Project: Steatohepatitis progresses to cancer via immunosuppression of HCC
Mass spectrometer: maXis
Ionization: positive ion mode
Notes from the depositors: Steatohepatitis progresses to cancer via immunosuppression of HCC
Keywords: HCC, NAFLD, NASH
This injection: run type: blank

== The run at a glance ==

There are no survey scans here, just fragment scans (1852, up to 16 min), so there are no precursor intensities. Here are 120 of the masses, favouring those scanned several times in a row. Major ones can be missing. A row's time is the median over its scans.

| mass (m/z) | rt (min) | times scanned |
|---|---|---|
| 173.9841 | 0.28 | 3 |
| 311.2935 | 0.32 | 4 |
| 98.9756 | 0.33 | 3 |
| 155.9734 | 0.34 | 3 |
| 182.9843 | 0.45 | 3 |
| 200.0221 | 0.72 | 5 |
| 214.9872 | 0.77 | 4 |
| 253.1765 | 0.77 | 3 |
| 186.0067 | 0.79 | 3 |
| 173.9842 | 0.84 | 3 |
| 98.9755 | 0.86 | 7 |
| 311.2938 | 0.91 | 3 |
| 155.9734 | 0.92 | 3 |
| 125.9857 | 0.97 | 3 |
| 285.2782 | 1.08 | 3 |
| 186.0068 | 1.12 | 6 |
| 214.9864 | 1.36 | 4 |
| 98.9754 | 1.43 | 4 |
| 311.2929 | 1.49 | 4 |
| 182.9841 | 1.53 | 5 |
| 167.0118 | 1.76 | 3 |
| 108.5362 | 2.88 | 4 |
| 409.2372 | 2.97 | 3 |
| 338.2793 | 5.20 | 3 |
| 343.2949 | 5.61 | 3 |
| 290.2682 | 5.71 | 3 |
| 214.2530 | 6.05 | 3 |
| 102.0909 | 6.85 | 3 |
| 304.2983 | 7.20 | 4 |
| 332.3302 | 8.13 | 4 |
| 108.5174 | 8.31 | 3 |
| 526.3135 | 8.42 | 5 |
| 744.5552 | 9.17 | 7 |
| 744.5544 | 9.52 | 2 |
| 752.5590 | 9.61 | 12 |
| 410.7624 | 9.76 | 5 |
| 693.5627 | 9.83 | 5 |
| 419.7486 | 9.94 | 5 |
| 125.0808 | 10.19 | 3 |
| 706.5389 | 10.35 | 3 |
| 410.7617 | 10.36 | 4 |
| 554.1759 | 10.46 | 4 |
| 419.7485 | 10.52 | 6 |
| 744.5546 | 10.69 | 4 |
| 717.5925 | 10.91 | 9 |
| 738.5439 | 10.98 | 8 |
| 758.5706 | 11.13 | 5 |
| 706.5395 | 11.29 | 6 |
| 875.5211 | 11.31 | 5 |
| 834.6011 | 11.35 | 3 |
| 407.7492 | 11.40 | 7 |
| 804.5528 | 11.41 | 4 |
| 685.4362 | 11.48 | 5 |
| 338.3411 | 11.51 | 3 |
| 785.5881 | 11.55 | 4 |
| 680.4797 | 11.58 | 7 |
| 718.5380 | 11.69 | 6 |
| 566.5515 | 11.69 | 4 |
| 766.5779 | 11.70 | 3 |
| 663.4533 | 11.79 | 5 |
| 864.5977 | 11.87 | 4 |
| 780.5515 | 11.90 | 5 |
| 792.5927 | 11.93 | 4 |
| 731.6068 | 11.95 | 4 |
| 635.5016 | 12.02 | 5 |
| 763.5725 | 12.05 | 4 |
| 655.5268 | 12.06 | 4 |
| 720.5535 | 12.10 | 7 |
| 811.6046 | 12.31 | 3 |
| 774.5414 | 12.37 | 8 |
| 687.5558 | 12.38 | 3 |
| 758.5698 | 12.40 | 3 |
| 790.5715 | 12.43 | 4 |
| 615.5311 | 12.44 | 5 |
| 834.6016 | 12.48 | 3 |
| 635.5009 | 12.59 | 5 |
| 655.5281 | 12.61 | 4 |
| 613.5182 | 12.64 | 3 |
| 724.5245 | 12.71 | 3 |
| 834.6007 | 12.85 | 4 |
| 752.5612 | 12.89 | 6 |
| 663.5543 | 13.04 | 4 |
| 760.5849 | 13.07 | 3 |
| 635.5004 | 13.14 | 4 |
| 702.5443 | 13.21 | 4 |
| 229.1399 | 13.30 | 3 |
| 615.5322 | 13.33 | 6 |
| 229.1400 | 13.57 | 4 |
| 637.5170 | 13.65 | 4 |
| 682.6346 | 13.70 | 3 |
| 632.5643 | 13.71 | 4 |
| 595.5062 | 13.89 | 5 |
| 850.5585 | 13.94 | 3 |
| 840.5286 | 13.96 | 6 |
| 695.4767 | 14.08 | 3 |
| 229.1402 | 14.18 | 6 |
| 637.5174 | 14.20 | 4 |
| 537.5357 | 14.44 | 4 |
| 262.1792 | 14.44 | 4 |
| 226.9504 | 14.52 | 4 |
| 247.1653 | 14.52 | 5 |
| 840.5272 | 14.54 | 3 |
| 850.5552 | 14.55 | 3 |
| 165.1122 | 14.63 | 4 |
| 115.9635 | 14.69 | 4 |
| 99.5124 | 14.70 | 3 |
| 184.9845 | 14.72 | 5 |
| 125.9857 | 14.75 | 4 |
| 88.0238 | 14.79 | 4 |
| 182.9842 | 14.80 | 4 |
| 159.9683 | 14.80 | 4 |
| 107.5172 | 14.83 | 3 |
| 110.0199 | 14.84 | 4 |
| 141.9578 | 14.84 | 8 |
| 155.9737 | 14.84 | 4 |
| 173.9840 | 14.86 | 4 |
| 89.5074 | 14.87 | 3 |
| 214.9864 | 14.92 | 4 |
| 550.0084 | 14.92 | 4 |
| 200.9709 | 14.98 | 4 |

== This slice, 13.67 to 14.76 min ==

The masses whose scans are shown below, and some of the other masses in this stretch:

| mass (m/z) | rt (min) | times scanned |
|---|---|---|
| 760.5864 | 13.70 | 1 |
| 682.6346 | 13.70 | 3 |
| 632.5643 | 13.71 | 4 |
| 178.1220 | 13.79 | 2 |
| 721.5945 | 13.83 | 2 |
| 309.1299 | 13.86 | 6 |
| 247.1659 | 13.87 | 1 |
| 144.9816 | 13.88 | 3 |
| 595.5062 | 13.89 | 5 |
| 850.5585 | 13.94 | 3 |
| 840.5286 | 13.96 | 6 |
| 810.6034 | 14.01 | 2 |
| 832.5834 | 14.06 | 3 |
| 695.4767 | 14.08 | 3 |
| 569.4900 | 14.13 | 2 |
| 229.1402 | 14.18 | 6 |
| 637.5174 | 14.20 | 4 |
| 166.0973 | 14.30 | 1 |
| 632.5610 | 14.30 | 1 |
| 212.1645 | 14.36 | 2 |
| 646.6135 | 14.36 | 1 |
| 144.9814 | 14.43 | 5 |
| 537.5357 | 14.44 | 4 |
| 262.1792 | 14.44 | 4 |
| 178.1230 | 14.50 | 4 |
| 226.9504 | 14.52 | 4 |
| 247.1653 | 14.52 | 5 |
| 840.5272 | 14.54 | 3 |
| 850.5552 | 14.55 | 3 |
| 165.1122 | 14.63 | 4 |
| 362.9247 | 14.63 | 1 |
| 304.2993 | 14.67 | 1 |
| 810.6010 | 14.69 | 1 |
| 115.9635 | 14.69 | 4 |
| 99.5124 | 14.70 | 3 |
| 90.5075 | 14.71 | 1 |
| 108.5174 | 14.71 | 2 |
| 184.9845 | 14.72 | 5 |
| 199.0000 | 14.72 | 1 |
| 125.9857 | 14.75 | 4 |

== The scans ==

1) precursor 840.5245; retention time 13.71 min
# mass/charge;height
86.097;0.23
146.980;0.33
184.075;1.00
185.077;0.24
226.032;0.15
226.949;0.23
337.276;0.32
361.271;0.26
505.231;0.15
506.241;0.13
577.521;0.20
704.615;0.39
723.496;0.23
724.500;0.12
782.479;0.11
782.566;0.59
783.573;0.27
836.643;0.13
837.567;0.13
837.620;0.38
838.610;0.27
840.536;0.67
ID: No confident formula. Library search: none.

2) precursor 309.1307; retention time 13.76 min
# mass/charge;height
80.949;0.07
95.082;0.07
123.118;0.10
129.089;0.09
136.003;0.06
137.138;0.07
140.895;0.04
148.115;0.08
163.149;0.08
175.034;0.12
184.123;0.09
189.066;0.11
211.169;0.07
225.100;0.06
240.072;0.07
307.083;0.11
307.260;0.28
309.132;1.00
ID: No confident formula. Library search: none.

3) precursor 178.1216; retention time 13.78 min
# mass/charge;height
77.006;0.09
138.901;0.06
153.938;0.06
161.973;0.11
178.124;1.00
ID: Tentative composition C11H16NO+. A better scan would help confirm this.

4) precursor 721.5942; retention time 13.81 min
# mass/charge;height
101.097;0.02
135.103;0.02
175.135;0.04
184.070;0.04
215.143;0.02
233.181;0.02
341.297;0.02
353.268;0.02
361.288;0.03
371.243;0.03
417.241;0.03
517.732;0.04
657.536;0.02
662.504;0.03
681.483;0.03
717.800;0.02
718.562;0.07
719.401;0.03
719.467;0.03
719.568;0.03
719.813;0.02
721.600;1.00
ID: No confident formula. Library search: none.

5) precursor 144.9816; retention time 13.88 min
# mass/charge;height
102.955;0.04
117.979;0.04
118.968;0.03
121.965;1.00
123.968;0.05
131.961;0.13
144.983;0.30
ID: Likely inorganic or metal-containing ion.

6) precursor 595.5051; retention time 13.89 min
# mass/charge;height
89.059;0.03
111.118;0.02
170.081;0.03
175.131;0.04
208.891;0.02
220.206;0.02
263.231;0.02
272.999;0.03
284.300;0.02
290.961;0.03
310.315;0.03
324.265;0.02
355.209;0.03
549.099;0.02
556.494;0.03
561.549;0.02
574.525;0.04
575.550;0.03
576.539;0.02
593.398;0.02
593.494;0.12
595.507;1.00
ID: No confident formula. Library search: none.

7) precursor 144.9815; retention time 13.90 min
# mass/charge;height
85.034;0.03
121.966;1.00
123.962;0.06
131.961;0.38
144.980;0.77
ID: Likely inorganic or metal-containing ion.

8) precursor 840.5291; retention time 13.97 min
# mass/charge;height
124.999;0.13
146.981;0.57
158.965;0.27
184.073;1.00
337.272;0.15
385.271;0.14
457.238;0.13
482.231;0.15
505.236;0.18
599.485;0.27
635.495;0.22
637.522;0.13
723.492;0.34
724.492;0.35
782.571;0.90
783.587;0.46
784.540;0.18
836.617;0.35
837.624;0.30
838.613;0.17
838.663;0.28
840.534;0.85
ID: No confident formula. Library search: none.

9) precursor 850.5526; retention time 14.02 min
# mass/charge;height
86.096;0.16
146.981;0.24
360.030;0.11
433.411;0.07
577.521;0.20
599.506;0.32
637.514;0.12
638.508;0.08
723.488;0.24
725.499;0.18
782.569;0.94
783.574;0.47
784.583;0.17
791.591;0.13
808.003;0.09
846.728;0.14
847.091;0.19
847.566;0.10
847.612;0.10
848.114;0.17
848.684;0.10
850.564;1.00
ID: No confident formula. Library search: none.

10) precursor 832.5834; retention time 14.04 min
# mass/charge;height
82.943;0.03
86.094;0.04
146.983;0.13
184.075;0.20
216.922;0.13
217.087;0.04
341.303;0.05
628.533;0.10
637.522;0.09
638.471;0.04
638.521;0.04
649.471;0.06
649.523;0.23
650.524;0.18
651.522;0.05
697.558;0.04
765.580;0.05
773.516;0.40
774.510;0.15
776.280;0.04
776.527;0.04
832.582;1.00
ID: Tentative composition C46H84NNaO8P+.
Peak formulas, by exact mass:
- 832.582 C46H84NNaO8P+ (precursor)
- 776.527 C42H76NNaO8P+ (loss of C4H8)
- 774.510 C42H74NNaO8P+ (loss of C4H10)
- 773.516 C43H75NaO8P+ (loss of C3H9N)
- 341.303 C21H41O3+
- 217.087 C13H13O3+
- 184.075 C12H10NO+

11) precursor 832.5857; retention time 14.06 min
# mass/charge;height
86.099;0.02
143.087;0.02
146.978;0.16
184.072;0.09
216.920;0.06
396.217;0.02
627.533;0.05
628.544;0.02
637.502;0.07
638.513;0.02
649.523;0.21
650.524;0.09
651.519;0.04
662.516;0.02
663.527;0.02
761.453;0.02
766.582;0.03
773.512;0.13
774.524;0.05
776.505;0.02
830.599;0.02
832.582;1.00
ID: Tentative composition C46H84NNaO8P+.
Peak formulas, by exact mass:
- 832.582 C46H84NNaO8P+ (precursor)
- 773.512 C43H75NaO8P+ (loss of C3H9N)
- 143.087 C11H11+

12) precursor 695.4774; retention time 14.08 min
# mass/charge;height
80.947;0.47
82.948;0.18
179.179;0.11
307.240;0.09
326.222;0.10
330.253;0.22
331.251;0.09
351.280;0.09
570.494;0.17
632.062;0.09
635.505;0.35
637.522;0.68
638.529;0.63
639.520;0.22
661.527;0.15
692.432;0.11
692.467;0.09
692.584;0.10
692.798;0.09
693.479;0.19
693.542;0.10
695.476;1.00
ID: No confident formula. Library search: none.

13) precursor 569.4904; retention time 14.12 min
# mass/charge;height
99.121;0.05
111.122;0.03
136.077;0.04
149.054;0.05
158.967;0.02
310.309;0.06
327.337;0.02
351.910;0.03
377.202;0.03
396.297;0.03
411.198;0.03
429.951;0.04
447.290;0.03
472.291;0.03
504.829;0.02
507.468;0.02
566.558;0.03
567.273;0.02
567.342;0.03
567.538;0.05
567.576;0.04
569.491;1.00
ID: Ion formula C36H66NaO3+; adduct and structure open. This ion alone may not settle the call.

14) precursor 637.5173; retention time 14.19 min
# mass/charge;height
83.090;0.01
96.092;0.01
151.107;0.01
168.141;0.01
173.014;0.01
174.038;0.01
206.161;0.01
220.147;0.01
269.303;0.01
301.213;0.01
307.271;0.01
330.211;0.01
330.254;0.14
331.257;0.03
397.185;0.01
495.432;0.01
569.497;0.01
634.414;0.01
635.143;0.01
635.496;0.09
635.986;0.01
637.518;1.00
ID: Tentative composition C40H70NaO4+. This ion alone may not settle the call.
Peak formulas, by exact mass:
- 637.518 C40H70NaO4+ (precursor)
- 569.497 C38H65O3+ (loss of C2H5NaO)
- 495.432 C29H60NaO4+ (loss of C11H10)

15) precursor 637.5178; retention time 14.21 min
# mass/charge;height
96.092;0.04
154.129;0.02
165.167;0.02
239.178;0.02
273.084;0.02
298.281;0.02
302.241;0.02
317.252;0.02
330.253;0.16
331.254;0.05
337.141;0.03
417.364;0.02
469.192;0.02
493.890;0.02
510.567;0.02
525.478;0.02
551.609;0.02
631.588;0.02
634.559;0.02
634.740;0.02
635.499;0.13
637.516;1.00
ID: Tentative composition C40H70NaO4+. This ion alone may not settle the call.

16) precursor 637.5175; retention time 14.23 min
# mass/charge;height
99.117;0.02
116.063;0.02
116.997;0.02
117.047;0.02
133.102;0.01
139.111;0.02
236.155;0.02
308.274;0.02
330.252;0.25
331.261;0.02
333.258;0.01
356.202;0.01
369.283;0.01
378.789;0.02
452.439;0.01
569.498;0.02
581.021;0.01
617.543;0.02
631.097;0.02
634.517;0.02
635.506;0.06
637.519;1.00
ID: Tentative composition C40H70NaO4+. This ion alone may not settle the call.
Peak formulas, by exact mass:
- 637.519 C40H70NaO4+ (precursor)
- 569.498 C38H65O3+ (loss of C2H5NaO)
- 133.102 C10H13+
- 99.117 C7H15+

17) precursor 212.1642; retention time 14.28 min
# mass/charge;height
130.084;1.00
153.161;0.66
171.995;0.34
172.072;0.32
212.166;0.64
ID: Ion formula C12H22NO2+; adduct and structure open. A better scan would help confirm this. Much of the strong signal is not assigned to this ion.

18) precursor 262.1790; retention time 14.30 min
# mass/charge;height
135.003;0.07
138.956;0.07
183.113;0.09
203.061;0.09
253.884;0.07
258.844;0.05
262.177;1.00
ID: Ion formula C16H24NO2+; adduct and structure open. A better scan would help confirm this.

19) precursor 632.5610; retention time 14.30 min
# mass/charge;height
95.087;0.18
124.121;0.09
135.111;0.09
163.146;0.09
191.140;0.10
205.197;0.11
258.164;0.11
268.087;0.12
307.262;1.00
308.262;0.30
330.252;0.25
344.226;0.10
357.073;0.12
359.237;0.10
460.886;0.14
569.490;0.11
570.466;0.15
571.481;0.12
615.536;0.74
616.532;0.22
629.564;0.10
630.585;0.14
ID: Tentative composition C40H74NO4+.
Peak formulas, by exact mass:
- 616.532 C39H70NO4+ (loss of CH4)
- 615.536 C40H71O4+ (loss of NH3)
- 569.490 C38H65O3+
- 307.262 C20H35O2+
- 205.197 C15H25+
- 95.087 C7H11+

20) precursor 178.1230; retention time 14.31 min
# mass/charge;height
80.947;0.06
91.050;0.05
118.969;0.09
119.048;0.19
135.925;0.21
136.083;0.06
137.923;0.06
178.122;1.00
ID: Tentative composition C11H16NO+. A better scan would help confirm this.

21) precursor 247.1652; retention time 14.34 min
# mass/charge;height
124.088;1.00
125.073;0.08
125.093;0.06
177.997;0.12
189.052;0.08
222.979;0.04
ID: Tentative composition C12H19N6+. A better scan would help confirm this.
Peak formulas, by exact mass:
- 124.088 C6H10N3+ (loss of C6H9N3)

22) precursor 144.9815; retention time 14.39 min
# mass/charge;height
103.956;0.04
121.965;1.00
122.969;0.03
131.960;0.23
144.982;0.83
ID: Likely inorganic or metal-containing ion.

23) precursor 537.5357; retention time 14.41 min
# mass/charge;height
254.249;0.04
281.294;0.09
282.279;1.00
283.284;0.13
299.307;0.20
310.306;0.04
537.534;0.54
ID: Tentatively N-[2-(hexadecanoylamino)ethyl]hexadecanamide, CCCCCCCCCCCCCCCC(=O)NCCNC(=O)CCCCCCCCCCCCCCC or a related isomer (C34H68N2O2, [M+H]+).
Peak formulas, by exact mass:
- 537.534 C34H69N2O2+ (precursor)
- 299.307 C18H39N2O+
- 282.279 C18H36NO+
- 281.294 C18H37N2+

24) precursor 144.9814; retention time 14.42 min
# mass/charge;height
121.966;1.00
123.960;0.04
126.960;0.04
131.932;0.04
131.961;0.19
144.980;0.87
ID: Likely inorganic or metal-containing ion.

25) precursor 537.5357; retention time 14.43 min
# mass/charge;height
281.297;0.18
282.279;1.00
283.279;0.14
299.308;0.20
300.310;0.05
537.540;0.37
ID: Tentatively N-[2-(hexadecanoylamino)ethyl]hexadecanamide, CCCCCCCCCCCCCCCC(=O)NCCNC(=O)CCCCCCCCCCCCCCC or a related isomer (C34H68N2O2, [M+H]+).
Peak formulas, by exact mass:
- 537.540 C34H69N2O2+ (precursor)
- 299.308 C18H39N2O+
- 282.279 C18H36NO+
- 281.297 C18H37N2+

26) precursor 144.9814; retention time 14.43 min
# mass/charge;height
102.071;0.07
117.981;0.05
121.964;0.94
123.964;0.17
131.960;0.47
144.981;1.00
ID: Likely inorganic or metal-containing ion.

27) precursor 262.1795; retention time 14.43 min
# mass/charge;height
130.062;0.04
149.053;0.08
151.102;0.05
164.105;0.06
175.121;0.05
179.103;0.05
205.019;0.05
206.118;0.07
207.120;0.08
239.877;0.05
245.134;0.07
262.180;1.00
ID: Tentative composition C16H24NO2+. A better scan would help confirm this.

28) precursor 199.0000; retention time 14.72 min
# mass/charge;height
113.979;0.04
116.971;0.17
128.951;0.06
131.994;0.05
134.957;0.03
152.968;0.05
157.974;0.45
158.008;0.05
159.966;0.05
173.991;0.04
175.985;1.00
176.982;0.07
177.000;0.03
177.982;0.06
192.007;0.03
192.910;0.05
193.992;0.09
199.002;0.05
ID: Likely inorganic or metal-containing ion.

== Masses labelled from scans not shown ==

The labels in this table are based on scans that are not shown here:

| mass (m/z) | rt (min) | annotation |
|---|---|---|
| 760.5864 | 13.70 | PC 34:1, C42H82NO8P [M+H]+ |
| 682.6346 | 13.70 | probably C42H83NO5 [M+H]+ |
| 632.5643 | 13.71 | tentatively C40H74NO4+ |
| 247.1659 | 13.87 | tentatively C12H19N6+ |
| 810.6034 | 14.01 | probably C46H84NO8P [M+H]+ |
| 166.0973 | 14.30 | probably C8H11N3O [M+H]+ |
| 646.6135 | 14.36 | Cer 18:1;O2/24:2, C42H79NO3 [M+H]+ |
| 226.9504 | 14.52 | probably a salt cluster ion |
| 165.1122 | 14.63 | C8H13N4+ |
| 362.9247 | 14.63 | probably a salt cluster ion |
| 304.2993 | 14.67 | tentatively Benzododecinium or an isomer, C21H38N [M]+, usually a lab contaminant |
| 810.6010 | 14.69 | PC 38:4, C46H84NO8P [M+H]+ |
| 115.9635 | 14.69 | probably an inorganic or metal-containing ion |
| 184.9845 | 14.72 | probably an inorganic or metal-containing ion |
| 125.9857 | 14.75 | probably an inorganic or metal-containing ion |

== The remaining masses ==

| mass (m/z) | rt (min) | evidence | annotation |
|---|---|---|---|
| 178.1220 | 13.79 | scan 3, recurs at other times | tentatively C11H16NO+ (perhaps background, or a peak's tail) |
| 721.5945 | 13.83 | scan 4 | unknown |
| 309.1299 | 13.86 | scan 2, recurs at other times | unknown (perhaps background, or a peak's tail) |
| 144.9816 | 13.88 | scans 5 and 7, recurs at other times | probably an inorganic or metal-containing ion (perhaps background, or a peak's tail) |
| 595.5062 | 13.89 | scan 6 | unknown |
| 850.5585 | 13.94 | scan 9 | unknown |
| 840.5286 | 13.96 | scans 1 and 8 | unknown |
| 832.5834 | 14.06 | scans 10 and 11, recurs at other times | tentatively C46H84NNaO8P+ (perhaps background, or a peak's tail) |
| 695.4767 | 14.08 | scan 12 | unknown |
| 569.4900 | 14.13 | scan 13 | probably C36H66NaO3+ |
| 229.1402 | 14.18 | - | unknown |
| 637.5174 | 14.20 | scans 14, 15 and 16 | tentatively C40H70NaO4+ |
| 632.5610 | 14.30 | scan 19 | tentatively C40H74NO4+ |
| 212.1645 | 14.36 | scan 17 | probably C12H22NO2+ (the spectrum may be mixed) |
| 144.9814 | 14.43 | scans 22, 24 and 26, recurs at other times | probably an inorganic or metal-containing ion (perhaps background, or a peak's tail) |
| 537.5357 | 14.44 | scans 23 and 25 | tentatively N-[2-(hexadecanoylamino)ethyl]hexadecanamide or an isomer, C34H68N2O2 [M+H]+, usually a lab contaminant |
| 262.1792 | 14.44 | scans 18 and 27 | probably C16H24NO2+ |
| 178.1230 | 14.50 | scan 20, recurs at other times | tentatively C11H16NO+ (perhaps background, or a peak's tail) |
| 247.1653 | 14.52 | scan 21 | tentatively C12H19N6+ |
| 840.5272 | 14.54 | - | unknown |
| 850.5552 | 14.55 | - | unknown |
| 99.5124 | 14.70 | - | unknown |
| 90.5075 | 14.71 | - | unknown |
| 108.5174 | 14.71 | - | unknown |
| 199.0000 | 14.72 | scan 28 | probably an inorganic or metal-containing ion |